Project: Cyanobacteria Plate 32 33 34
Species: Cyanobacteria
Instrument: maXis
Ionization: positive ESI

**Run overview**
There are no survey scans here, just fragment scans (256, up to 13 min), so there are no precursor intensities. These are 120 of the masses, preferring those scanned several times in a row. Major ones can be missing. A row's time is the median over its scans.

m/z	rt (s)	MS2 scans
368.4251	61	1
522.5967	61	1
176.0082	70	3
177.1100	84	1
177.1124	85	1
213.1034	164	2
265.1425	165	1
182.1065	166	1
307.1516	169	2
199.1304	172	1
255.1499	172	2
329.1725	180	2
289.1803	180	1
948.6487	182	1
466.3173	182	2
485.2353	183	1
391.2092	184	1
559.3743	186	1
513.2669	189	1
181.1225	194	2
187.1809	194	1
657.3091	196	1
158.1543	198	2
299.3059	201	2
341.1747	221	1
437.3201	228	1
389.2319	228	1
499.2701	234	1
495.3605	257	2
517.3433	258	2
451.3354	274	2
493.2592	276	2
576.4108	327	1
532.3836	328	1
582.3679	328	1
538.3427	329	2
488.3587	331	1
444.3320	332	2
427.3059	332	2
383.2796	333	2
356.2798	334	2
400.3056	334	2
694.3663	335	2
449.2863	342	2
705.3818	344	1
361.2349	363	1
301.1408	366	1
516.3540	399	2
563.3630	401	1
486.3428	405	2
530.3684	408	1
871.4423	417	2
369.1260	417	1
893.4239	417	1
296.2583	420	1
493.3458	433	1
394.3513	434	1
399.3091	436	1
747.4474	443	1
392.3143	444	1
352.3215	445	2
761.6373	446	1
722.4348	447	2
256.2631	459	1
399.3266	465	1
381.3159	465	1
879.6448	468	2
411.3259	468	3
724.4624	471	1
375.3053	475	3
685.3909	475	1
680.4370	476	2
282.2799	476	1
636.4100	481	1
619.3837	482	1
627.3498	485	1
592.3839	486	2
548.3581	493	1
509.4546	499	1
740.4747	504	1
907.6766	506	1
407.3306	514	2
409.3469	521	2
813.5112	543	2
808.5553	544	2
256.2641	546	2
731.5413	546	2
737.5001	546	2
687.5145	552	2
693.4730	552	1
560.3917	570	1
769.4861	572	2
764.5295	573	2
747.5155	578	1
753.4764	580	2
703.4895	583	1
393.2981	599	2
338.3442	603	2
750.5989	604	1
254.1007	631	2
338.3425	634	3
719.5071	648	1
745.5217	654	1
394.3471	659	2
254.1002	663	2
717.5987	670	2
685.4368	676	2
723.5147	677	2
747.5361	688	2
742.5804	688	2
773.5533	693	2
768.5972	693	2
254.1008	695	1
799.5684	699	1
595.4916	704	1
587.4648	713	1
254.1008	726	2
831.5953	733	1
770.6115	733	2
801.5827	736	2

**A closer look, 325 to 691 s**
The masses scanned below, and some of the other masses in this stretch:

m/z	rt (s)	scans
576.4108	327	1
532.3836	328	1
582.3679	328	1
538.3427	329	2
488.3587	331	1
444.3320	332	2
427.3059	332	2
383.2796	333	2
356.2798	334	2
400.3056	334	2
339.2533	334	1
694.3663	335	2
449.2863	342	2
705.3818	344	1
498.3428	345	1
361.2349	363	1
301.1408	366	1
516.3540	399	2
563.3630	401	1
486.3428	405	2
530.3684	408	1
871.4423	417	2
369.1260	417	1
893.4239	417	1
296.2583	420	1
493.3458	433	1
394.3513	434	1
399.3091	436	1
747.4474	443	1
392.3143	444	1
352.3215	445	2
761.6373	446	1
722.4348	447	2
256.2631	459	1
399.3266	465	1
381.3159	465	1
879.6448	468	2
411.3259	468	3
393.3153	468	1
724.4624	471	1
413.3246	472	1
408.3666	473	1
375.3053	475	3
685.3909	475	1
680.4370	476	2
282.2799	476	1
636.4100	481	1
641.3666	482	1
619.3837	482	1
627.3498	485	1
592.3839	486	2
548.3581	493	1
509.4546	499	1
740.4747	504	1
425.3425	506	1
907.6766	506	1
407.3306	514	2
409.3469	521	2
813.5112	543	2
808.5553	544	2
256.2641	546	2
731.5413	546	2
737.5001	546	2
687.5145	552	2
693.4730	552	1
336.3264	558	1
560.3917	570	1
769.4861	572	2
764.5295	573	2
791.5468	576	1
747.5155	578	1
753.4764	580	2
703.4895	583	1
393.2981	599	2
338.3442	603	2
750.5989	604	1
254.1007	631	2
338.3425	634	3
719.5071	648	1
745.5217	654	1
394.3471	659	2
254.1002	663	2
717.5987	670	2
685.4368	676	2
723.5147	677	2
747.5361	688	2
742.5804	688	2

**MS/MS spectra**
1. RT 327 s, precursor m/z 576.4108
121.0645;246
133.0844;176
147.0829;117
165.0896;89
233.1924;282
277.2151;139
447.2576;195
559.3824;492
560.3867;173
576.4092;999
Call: [M+NH4]+ of C30H54O9; best candidate, uncertain: Anapoe-X-114, CC(C)(C)CC(C)(C)c1ccc(OCCOCCOCCOCCOCCOCCOCCOCCO)cc1. This scan alone may not settle the call. Confidence 0.53.
Peak assignments:
- m/z 121.0645 C8H9O+
- m/z 277.2151 C18H29O2+
- m/z 447.2576 C22H39O9+
- m/z 559.3824 C30H55O9+
- m/z 576.4092 C30H58NO9+ precursor
Ranked candidates for C30H54O9 [M+NH4]+:
- 0.53 Anapoe-X-114, CC(C)(C)CC(C)(C)c1ccc(OCCOCCOCCOCCOCCOCCOCCOCCO)cc1
- 0.04 CCCCCCCCc1ccc(OCCOCCOCCOCCOCCOCCOCCOCCO)cc1
- 0.43 other

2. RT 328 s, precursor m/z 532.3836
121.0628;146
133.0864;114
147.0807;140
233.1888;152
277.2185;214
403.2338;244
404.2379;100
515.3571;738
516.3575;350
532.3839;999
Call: Likely CC(C)(C)CC(C)(C)c1ccc(OCCOCCOCCOCCOCCOCCOCCO)cc1 (C28H50O8, [M+NH4]+). Confidence 0.74.
Peak assignments:
- m/z 147.0807 C10H11O+
- m/z 233.1888 C16H25O+
- m/z 403.2338 C20H35O8+
- m/z 515.3571 C28H51O8+
- m/z 532.3839 C28H54NO8+ precursor
Ranked candidates for C28H50O8 [M+NH4]+:
- 0.74 CC(C)(C)CC(C)(C)c1ccc(OCCOCCOCCOCCOCCOCCOCCO)cc1
- 0.04 CCCCCC(C)(C)c1ccc(OCCOCCOCCOCCOCCOCCOCCO)cc1
- 0.22 other

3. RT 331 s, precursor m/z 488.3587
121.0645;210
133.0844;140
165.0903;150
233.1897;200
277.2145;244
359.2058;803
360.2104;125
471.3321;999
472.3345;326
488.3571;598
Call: Likely CC(C)(C)CC(C)(C)c1ccc(OCCOCCOCCOCCOCCOCCO)cc1 (C26H46O7, [M+NH4]+). Confidence 0.76.
Peak assignments:
- m/z 121.0645 C8H9O+
- m/z 165.0903 C10H13O2+
- m/z 233.1897 C16H25O+
- m/z 359.2058 C18H31O7+
- m/z 471.3321 C26H47O7+
- m/z 488.3571 C26H50NO7+ precursor
Ranked candidates for C26H46O7 [M+NH4]+:
- 0.76 CC(C)(C)CC(C)(C)c1ccc(OCCOCCOCCOCCOCCOCCO)cc1
- 0.24 other

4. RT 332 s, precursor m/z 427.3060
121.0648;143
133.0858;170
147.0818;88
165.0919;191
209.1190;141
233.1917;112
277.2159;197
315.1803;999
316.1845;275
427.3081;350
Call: Likely CC(C)(C)CC(C)(C)c1ccc(OCCOCCOCCOCCOCCO)cc1 (C24H42O6, [M+H]+). Confidence 0.72.
Peak assignments:
- m/z 121.0648 C8H9O+
- m/z 165.0919 C10H13O2+
- m/z 277.2159 C18H29O2+
- m/z 315.1803 C16H27O6+
- m/z 427.3081 C24H43O6+ precursor
Ranked candidates for C24H42O6 [M+H]+:
- 0.72 CC(C)(C)CC(C)(C)c1ccc(OCCOCCOCCOCCOCCO)cc1
- 0.28 other

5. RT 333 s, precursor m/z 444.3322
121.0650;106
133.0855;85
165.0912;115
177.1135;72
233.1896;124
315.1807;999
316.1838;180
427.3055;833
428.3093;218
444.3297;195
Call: Elutes with scan 4, and together they fit one molecule, C24H42O6, as [M+H]+ there and [M+NH4]+ here. Likely CC(C)(C)CC(C)(C)c1ccc(OCCOCCOCCOCCOCCO)cc1 (C24H42O6, [M+NH4]+). Confidence 0.74.
Peak assignments:
- m/z 121.0650 C8H9O+
- m/z 165.0912 C10H13O2+
- m/z 233.1896 C16H25O+
- m/z 315.1807 C16H27O6+
- m/z 427.3055 C24H43O6+
- m/z 444.3297 C24H46NO6+ precursor
Ranked candidates for C24H42O6 [M+NH4]+:
- 0.74 CC(C)(C)CC(C)(C)c1ccc(OCCOCCOCCOCCOCCO)cc1
- 0.05 CCCCCC(C)(C)c1ccc(OCCOCCOCCOCCOCCO)cc1
- 0.21 other

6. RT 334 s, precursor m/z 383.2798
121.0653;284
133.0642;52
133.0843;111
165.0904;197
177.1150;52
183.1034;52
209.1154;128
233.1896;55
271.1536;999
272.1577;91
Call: Likely Triton X-45(n=4), CC(C)(C)CC(C)(C)c1ccc(OCCOCCOCCOCCO)cc1 (C22H38O5, [M+H]+). Confidence 0.72.
Peak assignments:
- m/z 121.0653 C8H9O+
- m/z 133.0642 C9H9O+
- m/z 165.0904 C10H13O2+
- m/z 233.1896 C16H25O+
- m/z 271.1536 C14H23O5+
Ranked candidates for C22H38O5 [M+H]+:
- 0.72 Triton X-45(n=4), CC(C)(C)CC(C)(C)c1ccc(OCCOCCOCCOCCO)cc1
- 0.28 other

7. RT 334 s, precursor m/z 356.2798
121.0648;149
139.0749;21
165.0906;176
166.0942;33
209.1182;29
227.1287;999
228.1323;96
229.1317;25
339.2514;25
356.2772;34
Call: The ion is C20H38NO4+. Confidence 1.00. Class: Benzene and substituted derivatives.
Peak assignments:
- m/z 121.0648 C8H9O+
- m/z 165.0906 C10H13O2+
- m/z 227.1287 C12H19O4+
- m/z 356.2772 C20H38NO4+ precursor

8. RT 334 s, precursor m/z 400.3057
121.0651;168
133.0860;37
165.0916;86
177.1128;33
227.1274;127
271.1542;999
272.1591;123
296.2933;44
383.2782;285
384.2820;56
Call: Comes out with scan 6, and together they fit one molecule, C22H38O5, as [M+H]+ there and [M+NH4]+ here. [M+NH4]+ of C22H38O5; best candidate, uncertain: Triton X-45(n=4), CC(C)(C)CC(C)(C)c1ccc(OCCOCCOCCOCCO)cc1. Confidence 0.67.
Peak assignments:
- m/z 121.0651 C8H9O+
- m/z 165.0916 C10H13O2+
- m/z 227.1274 C12H19O4+
- m/z 271.1542 C14H23O5+
- m/z 296.2933 C19H38NO+
- m/z 383.2782 C22H39O5+
Ranked candidates for C22H38O5 [M+NH4]+:
- 0.67 Triton X-45(n=4), CC(C)(C)CC(C)(C)c1ccc(OCCOCCOCCOCCO)cc1
- 0.03 CCCCCC(C)(C)c1ccc(OCCOCCOCCOCCO)cc1
- 0.30 other

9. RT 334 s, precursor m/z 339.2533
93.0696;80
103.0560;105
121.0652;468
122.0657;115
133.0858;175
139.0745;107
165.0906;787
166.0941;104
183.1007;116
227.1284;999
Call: [M+H]+ of C20H34O4; best candidate, uncertain: CC(C)(C)CC(C)(C)c1ccc(OCCOCCOCCO)cc1. Confidence 0.67.
Peak assignments:
- m/z 93.0696 C7H9+
- m/z 121.0652 C8H9O+
- m/z 139.0745 C8H11O2+
- m/z 165.0906 C10H13O2+
- m/z 183.1007 C10H15O3+
- m/z 227.1284 C12H19O4+
Ranked candidates for C20H34O4 [M+H]+:
- 0.67 CC(C)(C)CC(C)(C)c1ccc(OCCOCCOCCO)cc1
- 0.03 CCCCCC(C)(C)c1ccc(OCCOCCOCCO)cc1
- 0.30 other

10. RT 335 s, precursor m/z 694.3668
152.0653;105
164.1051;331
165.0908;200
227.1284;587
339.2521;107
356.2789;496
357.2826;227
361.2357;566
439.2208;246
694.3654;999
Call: Formula only (level 4): C40H45F2N7O2, [M+H]+.
Peak assignments:
- m/z 165.0908 C10H13O2+
- m/z 227.1284 C13H15N4+
- m/z 694.3654 C40H46F2N7O2+ precursor

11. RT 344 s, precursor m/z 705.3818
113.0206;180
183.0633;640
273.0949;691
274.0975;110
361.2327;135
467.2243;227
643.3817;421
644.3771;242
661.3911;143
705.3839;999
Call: Best ion formula, uncertain: C36H58NaO12+. Confidence 0.51.
Peak assignments:
- m/z 113.0206 C3H6NaO3+
- m/z 183.0633 C7H12NaO4+
- m/z 361.2327 C20H34NaO4+
- m/z 643.3817 C35H56NaO9+
- m/z 661.3911 C35H58NaO10+
- m/z 705.3839 C36H58NaO12+ precursor

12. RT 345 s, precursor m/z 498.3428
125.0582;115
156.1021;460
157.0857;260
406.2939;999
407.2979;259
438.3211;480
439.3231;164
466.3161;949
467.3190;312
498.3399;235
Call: Best ion formula, uncertain: C27H48NO7+. Confidence 0.68.
Peak assignments:
- m/z 156.1021 C8H14NO2+
- m/z 157.0857 C8H13O3+
- m/z 406.2939 C24H40NO4+
- m/z 438.3211 C25H44NO5+
- m/z 466.3161 C26H44NO6+
- m/z 498.3399 C27H48NO7+ precursor

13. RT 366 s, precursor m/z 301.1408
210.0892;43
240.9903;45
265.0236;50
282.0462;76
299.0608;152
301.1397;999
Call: The ion is C16H22NaO4+. This scan alone may not settle the call.

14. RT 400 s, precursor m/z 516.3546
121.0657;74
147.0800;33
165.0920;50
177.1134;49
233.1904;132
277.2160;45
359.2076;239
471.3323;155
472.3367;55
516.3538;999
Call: Best ion formula, uncertain: C27H50NO8+. Confidence 0.69.
Peak assignments:
- m/z 121.0657 C8H9O+
- m/z 147.0800 C10H11O+
- m/z 165.0920 C10H13O2+
- m/z 233.1904 C16H25O+
- m/z 277.2160 C18H29O2+
- m/z 359.2076 C18H31O7+
- m/z 471.3323 C26H47O7+
- m/z 516.3538 C27H50NO8+ precursor
Ranked candidates for C27H46O8 [M+NH4]+:
- 0.17 CC(C)(C)CC(C)(C)c1ccc(OCCOCCOCCOCCOCCOCCOC=O)cc1 (in silico)
- 0.83 other

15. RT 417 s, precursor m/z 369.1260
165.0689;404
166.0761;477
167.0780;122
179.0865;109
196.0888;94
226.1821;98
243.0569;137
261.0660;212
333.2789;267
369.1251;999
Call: The ion is C21H22O4P+.

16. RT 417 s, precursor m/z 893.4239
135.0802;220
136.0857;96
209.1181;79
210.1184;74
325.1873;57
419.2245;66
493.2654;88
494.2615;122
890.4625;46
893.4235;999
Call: C54H62NaO10+; most likely C54H62O10 as [M+Na]+. No structure assigned. Confidence 0.85. Class: Benzene and substituted derivatives. Another ion of the same compound would help confirm this.
Peak assignments:
- m/z 135.0802 C9H11O+
- m/z 209.1181 C12H17O3+
- m/z 325.1873 C14H29O8+
- m/z 893.4235 C54H62NaO10+ precursor

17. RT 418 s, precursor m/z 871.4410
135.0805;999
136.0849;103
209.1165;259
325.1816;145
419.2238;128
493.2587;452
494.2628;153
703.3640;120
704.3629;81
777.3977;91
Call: Appears at about the same time as scan 16, and the two masses fit one molecule, C54H62O10, as [M+Na]+ there and [M+H]+ here. So this ion is probably C54H63O10+.
Peak assignments:
- m/z 135.0805 C9H11O+
- m/z 209.1165 C12H17O3+
- m/z 325.1816 C21H25O3+
- m/z 419.2238 C27H31O4+
- m/z 493.2587 C30H37O6+
- m/z 703.3640 C45H51O7+
- m/z 777.3977 C48H57O9+
Ranked candidates for C54H62O10 [M+H]+:
- 0.19 CC(C)(c1ccc(O)cc1)c1ccc(OCC(O)COc2ccc(C(C)(C)c3ccc(OCC(O)COc4ccc(C(C)(C)c5ccc(OCC(O)CO)cc5)cc4)cc3)cc2)cc1 (in silico)
- 0.81 other

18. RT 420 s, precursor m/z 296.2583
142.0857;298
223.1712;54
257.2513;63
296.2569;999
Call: The ion is C18H34NO2+. Confidence 0.91.
Peak assignments:
- m/z 142.0857 C7H12NO2+
- m/z 296.2569 C18H34NO2+ precursor

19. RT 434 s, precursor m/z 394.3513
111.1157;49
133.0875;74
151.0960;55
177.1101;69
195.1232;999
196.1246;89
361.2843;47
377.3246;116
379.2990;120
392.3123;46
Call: [M+NH4]+ of C21H44O5; a weak lead is 2-[2-[2-(2-tridecan-7-yloxyethoxy)ethoxy]ethoxy]ethanol, CCCCCCC(CCCCCC)OCCOCCOCCOCCO or something close to it. Confidence 0.52. Class: Organooxygen compounds.
Peak assignments:
- m/z 111.1157 C8H15+
- m/z 151.0960 C6H15O4+
- m/z 195.1232 C8H19O5+
- m/z 377.3246 C21H45O5+

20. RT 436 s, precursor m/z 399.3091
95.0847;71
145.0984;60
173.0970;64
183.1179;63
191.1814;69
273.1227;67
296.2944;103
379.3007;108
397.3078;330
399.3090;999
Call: Elutes with scan 19, and the two masses fit one molecule, C21H44O5, as [M+NH4]+ there and [M+Na]+ here. The ion is then C21H44NaO5+.

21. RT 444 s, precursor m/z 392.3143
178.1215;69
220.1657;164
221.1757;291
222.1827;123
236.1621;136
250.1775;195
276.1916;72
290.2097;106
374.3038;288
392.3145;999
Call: Best ion formula, uncertain: C24H42NO3+. This scan alone may not settle the call.

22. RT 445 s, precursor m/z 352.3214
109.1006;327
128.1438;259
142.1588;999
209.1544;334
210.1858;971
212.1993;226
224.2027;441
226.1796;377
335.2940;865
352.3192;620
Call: The ion is C22H42NO2+. Confidence 0.94.
Peak assignments:
- m/z 109.1006 C8H13+
- m/z 128.1438 C8H18N+
- m/z 142.1588 C9H20N+
- m/z 209.1544 C13H21O2+
- m/z 210.1858 C13H24NO+
- m/z 212.1993 C13H26NO+
- m/z 226.1796 C13H24NO2+
- m/z 335.2940 C22H39O2+
- m/z 352.3192 C22H42NO2+ precursor

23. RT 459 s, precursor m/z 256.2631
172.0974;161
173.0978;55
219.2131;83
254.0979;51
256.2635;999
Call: Best ion formula, uncertain: C16H34NO+.

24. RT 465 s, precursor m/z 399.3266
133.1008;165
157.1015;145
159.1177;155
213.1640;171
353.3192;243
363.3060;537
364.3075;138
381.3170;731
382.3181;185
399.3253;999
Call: The ion is C27H43O2+. Confidence 0.99. Class: Steroids and steroid derivatives.
Peak assignments:
- m/z 133.1008 C10H13+
- m/z 157.1015 C12H13+
- m/z 159.1177 C12H15+
- m/z 213.1640 C16H21+
- m/z 353.3192 C26H41+
- m/z 363.3060 C27H39+
- m/z 381.3170 C27H41O+
- m/z 399.3253 C27H43O2+ precursor

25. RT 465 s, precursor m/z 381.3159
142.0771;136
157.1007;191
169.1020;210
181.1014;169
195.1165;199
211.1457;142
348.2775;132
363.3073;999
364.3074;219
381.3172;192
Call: The ion is C27H41O+. Another ion of the same compound would help confirm this.

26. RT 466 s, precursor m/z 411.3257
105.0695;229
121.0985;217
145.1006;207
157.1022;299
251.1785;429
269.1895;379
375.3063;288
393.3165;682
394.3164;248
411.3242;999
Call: Best ion formula, uncertain: C28H43O2+. Confidence 0.77.
Peak assignments:
- m/z 105.0695 C8H9+
- m/z 145.1006 C11H13+
- m/z 157.1022 C12H13+
- m/z 251.1785 C19H23+
- m/z 269.1895 C19H25O+
- m/z 375.3063 C28H39+
- m/z 393.3165 C28H41O+
- m/z 411.3242 C28H43O2+ precursor

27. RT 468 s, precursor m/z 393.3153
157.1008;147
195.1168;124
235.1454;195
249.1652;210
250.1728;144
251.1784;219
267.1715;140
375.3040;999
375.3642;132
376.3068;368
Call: The ion is C28H41O+. Another ion of the same compound would help confirm this. Confidence 0.95.
Peak assignments:
- m/z 157.1008 C12H13+
- m/z 195.1168 C15H15+
- m/z 249.1652 C19H21+
- m/z 250.1728 C19H22+•
- m/z 251.1784 C19H23+
- m/z 375.3040 C28H39+

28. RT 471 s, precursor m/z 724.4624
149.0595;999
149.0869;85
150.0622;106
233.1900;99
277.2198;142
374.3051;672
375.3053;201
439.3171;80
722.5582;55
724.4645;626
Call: The ion is C39H66NO11+. This scan alone may not settle the call. Confidence 0.95.
Peak assignments:
- m/z 149.0595 C9H9O2+
- m/z 233.1900 C16H25O+
- m/z 374.3051 C24H40NO2+
- m/z 375.3053 C28H39+
- m/z 724.4645 C39H66NO11+ precursor

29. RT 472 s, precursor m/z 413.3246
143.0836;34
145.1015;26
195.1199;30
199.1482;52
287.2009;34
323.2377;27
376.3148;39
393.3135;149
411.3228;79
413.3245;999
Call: By mass alone: 145.1015 C11H13+.

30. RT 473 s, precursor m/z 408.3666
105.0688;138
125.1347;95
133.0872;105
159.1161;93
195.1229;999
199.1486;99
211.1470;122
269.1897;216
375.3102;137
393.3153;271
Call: C22H50NO5+; most likely C22H46O5 as [M+NH4]+. No structure assigned. This scan alone may not settle the call. Confidence 0.84.
Peak assignments:
- m/z 105.0688 C8H9+
- m/z 159.1161 C12H15+
- m/z 195.1229 C8H19O5+
Ranked candidates for C22H46O5 [M+NH4]+:
- 0.38 2-[2-[2-(2-tetradecoxyethoxy)ethoxy]ethoxy]ethanol, CCCCCCCCCCCCCCOCCOCCOCCOCCO
- 0.62 other

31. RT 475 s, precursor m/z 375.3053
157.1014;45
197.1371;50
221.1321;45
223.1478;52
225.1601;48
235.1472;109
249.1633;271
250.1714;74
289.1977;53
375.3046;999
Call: Best ion formula, uncertain: C28H39+. Confidence 0.77.
Peak assignments:
- m/z 157.1014 C12H13+
- m/z 221.1321 C17H17+
- m/z 223.1478 C17H19+
- m/z 235.1472 C18H19+
- m/z 249.1633 C19H21+
- m/z 250.1714 C19H22+•
- m/z 375.3046 C28H39+ precursor

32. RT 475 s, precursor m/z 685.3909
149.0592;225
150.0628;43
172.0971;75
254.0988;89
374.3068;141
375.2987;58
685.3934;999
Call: Best ion formula, uncertain: C37H58NaO10+. Another ion of the same compound would help confirm this.

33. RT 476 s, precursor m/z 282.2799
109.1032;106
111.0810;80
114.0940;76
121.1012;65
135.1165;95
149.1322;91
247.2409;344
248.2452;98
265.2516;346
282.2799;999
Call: The ion is C18H36NO+. Confidence 0.99.
Peak assignments:
- m/z 111.0810 C7H11O+
- m/z 121.1012 C9H13+
- m/z 135.1165 C10H15+
- m/z 149.1322 C11H17+
- m/z 247.2409 C18H31+
- m/z 265.2516 C18H33O+
- m/z 282.2799 C18H36NO+ precursor

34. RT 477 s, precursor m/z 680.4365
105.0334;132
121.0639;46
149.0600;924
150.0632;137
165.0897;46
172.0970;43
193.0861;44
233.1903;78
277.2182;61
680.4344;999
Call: [M+NH4]+ of C37H58O10; best candidate, uncertain: CCCCCCCCc1ccc(OCCOCCOCCOCCOCCOCCOCCOCCOC(=O)c2ccccc2)cc1. Confidence 0.67.
Peak assignments:
- m/z 105.0334 C7H5O+
- m/z 121.0639 C8H9O+
- m/z 149.0600 C9H9O2+
- m/z 172.0970 C8H14NO3+
- m/z 193.0861 C11H13O3+
- m/z 233.1903 C16H25O+
- m/z 680.4344 C37H62NO10+ precursor
Ranked candidates for C37H58O10 [M+NH4]+:
- 0.67 CCCCCCCCc1ccc(OCCOCCOCCOCCOCCOCCOCCOCCOC(=O)c2ccccc2)cc1
- 0.33 other

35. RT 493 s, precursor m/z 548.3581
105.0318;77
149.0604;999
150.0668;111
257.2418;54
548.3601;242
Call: C31H50NO7+; most likely C31H46O7 as [M+NH4]+. No structure assigned. Confidence 0.99.
Peak assignments:
- m/z 149.0604 C9H9O2+
- m/z 150.0668 C9H10O2+•
- m/z 548.3601 C31H50NO7+ precursor
Ranked candidates for C31H46O7 [M+NH4]+:
- 0.16 CC(C)(C)CC(C)(C)c1ccc(OCCOCCOCCOCCOCCOC(=O)c2ccccc2)cc1 (in silico)
- 0.14 CCCCCCCCc1ccc(OCCOCCOCCOCCOCCOC(=O)c2ccccc2)cc1
- 0.70 other

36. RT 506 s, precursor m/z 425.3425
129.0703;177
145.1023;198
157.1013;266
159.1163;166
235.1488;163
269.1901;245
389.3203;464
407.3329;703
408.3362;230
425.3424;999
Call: Best ion formula, uncertain: C29H45O2+. Confidence 0.72.
Peak assignments:
- m/z 129.0703 C10H9+
- m/z 157.1013 C12H13+
- m/z 159.1163 C12H15+
- m/z 269.1901 C19H25O+
- m/z 389.3203 C29H41+
- m/z 407.3329 C29H43O+
- m/z 425.3424 C29H45O2+ precursor

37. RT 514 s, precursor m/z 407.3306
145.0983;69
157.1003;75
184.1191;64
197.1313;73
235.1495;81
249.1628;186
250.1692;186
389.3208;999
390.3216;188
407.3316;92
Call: Precursor loses H2O to 389.3208. Ranked ion formulas (unconfirmed): C29H43O+ 0.94. Assuming C29H43O+: assigned ions: 389.3208 C29H41+, 249.1628 C19H21+, 235.1495 C18H19+, 197.1313 C15H17+, 157.1003 C12H13+.

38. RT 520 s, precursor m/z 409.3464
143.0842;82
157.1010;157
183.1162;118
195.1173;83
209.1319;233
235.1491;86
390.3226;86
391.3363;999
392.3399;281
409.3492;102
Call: The ion is C29H45O+. Confidence 0.97.
Peak assignments:
- m/z 157.1010 C12H13+
- m/z 183.1162 C14H15+
- m/z 195.1173 C15H15+
- m/z 209.1319 C16H17+
- m/z 391.3363 C29H43+
- m/z 409.3492 C29H45O+ precursor

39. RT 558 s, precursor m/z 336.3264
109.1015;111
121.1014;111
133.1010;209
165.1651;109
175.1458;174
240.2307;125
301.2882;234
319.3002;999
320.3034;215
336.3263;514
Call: The ion is C22H42NO+. Confidence 0.97.
Peak assignments:
- m/z 109.1015 C8H13+
- m/z 121.1014 C9H13+
- m/z 133.1010 C10H13+
- m/z 240.2307 C15H30NO+
- m/z 301.2882 C22H37+
- m/z 319.3002 C22H39O+
- m/z 336.3263 C22H42NO+ precursor

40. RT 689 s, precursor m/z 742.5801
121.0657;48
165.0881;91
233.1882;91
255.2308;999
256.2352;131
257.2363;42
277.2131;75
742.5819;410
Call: Best ion formula, uncertain: C42H80NO9+. Confidence 0.52.
Peak assignments:
- m/z 121.0657 C8H9O+
- m/z 255.2308 C16H31O2+
- m/z 742.5819 C42H80NO9+ precursor
Ranked candidates for C42H76O9 [M+NH4]+:
- 0.23 CCCCCCCCCCCCCC(=O)OCCOCCOCCOCCOCCOCCOCCOc1ccc(CCCCCCCC)cc1 (in silico)
- 0.77 other

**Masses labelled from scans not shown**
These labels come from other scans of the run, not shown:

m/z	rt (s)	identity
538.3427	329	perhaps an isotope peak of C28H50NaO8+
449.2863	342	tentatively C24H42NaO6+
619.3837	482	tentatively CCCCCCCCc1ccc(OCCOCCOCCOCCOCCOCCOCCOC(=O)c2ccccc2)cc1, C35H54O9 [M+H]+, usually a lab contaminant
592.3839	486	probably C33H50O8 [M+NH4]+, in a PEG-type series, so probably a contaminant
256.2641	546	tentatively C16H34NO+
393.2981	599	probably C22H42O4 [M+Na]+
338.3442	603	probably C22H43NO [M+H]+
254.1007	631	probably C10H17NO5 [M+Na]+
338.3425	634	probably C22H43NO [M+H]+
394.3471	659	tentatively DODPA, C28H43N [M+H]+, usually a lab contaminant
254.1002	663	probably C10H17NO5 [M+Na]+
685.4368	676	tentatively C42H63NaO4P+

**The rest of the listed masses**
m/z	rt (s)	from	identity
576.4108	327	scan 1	tentatively Anapoe-X-114, C30H54O9 [M+NH4]+, usually a lab contaminant
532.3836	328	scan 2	likely CC(C)(C)CC(C)(C)c1ccc(OCCOCCOCCOCCOCCOCCOCCO)cc1, C28H50O8 [M+NH4]+, usually a lab contaminant
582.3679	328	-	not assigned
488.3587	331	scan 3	likely CC(C)(C)CC(C)(C)c1ccc(OCCOCCOCCOCCOCCOCCO)cc1, C26H46O7 [M+NH4]+, usually a lab contaminant
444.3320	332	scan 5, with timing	probably [M+NH4]+ of the molecule that gives 427.3059 (likely CC(C)(C)CC(C)(C)c1ccc(OCCOCCOCCOCCOCCO)cc1), usually a lab contaminant
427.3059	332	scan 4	likely CC(C)(C)CC(C)(C)c1ccc(OCCOCCOCCOCCOCCO)cc1, C24H42O6 [M+H]+, usually a lab contaminant
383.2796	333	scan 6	likely Triton X-45(n=4), C22H38O5 [M+H]+, usually a lab contaminant
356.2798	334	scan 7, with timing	probably [M+NH4]+ of the molecule that gives 339.2533 (tentatively CC(C)(C)CC(C)(C)c1ccc(OCCOCCOCCO)cc1), usually a lab contaminant
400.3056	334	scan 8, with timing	probably [M+NH4]+ of the molecule that gives 383.2796 (likely Triton X-45(n=4)), usually a lab contaminant
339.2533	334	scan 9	tentatively CC(C)(C)CC(C)(C)c1ccc(OCCOCCOCCO)cc1, C20H34O4 [M+H]+, usually a lab contaminant
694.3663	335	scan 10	probably C40H45F2N7O2 [M+H]+
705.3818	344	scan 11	tentatively C36H58NaO12+
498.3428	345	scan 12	tentatively C27H48NO7+
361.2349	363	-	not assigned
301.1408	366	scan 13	probably C16H22NaO4+
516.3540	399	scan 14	tentatively C27H50NO8+
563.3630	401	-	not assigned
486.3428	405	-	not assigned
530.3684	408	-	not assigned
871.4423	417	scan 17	probably C54H62O10 [M+H]+
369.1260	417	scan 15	probably C21H22O4P+
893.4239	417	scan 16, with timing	probably [M+Na]+ of the molecule that gives 871.4423 (C54H62O10)
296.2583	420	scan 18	C18H34NO2+
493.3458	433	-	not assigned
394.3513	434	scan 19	tentatively 2-[2-[2-(2-tridecan-7-yloxyethoxy)ethoxy]ethoxy]ethanol or an isomer, C21H44O5 [M+NH4]+, usually a lab contaminant
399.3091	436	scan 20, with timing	probably [M+Na]+ of the molecule that gives 394.3513 (C21H44O5), usually a lab contaminant
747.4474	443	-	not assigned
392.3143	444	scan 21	tentatively C24H42NO3+
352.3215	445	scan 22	C22H42NO2+
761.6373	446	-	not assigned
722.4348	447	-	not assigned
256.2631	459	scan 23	tentatively C16H34NO+
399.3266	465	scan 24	C27H43O2+
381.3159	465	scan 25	probably C27H41O+
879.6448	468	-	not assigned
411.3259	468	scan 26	tentatively C28H43O2+
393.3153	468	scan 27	probably C28H41O+
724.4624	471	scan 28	probably C39H66NO11+, in a PEG-type series, so probably a contaminant
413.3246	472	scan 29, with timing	probably [M+Na]+ of the molecule that gives 408.3666 (C22H46O5)
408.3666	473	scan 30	probably C22H46O5 [M+NH4]+
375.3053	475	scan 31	tentatively C28H39+
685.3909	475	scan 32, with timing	probably [M+Na]+ of the molecule that gives 680.4370 (C37H58O10), usually a lab contaminant
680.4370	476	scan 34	tentatively CCCCCCCCc1ccc(OCCOCCOCCOCCOCCOCCOCCOCCOC(=O)c2ccccc2)cc1, C37H58O10 [M+NH4]+, usually a lab contaminant
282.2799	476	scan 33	C18H36NO+
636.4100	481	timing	probably [M+NH4]+ of the molecule that gives 619.3837 (C35H54O9), usually a lab contaminant
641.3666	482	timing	probably [M+Na]+ of the molecule that gives 619.3837 (C35H54O9), usually a lab contaminant
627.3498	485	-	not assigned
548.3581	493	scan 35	probably C31H46O7 [M+NH4]+, in a PEG-type series, so probably a contaminant
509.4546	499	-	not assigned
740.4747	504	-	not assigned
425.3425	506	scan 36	tentatively C29H45O2+
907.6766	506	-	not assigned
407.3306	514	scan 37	not assigned
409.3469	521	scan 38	C29H45O+
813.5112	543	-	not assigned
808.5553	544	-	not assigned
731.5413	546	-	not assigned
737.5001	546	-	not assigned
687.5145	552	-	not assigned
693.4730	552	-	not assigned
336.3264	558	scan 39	C22H42NO+
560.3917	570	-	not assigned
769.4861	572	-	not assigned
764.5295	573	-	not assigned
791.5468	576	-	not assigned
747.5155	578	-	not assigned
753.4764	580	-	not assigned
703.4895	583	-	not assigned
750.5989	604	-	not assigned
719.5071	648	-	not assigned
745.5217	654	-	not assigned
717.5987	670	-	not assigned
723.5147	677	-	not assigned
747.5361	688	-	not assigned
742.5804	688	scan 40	tentatively C42H80NO9+

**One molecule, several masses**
- At 332 s, 2 masses probably come from one molecule, likely CC(C)(C)CC(C)(C)c1ccc(OCCOCCOCCOCCOCCO)cc1 (C24H42O6), usually a lab contaminant: 427.3059 [M+H]+ and 444.3320 [M+NH4]+.
- At 333 s, 2 masses probably come from one molecule, likely Triton X-45(n=4) (C22H38O5), usually a lab contaminant: 383.2796 [M+H]+ and 400.3056 [M+NH4]+.
- At 334 s, 2 masses probably come from one molecule, tentatively CC(C)(C)CC(C)(C)c1ccc(OCCOCCOCCO)cc1 (C20H34O4), usually a lab contaminant: 339.2533 [M+H]+ and 356.2798 [M+NH4]+.
- At 417 s, 2 masses probably come from one molecule, C54H62O10: 871.4423 [M+H]+ and 893.4239 [M+Na]+.
- At 434 s, 2 masses probably come from one molecule, tentatively 2-[2-[2-(2-tridecan-7-yloxyethoxy)ethoxy]ethoxy]ethanol or an isomer (C21H44O5), usually a lab contaminant: 394.3513 [M+NH4]+ and 399.3091 [M+Na]+.
- At 473 s, 2 masses probably come from one molecule, C22H46O5: 408.3666 [M+NH4]+ and 413.3246 [M+Na]+.
- At 476 s, 2 masses probably come from one molecule, tentatively CCCCCCCCc1ccc(OCCOCCOCCOCCOCCOCCOCCOCCOC(=O)c2ccccc2)cc1 (C37H58O10), usually a lab contaminant: 680.4370 [M+NH4]+ and 685.3909 [M+Na]+.
- At 482 s, 3 masses probably come from one molecule, tentatively CCCCCCCCc1ccc(OCCOCCOCCOCCOCCOCCOCCOC(=O)c2ccccc2)cc1 (C35H54O9), usually a lab contaminant: 619.3837 [M+H]+, 641.3666 [M+Na]+ and 636.4100 [M+NH4]+.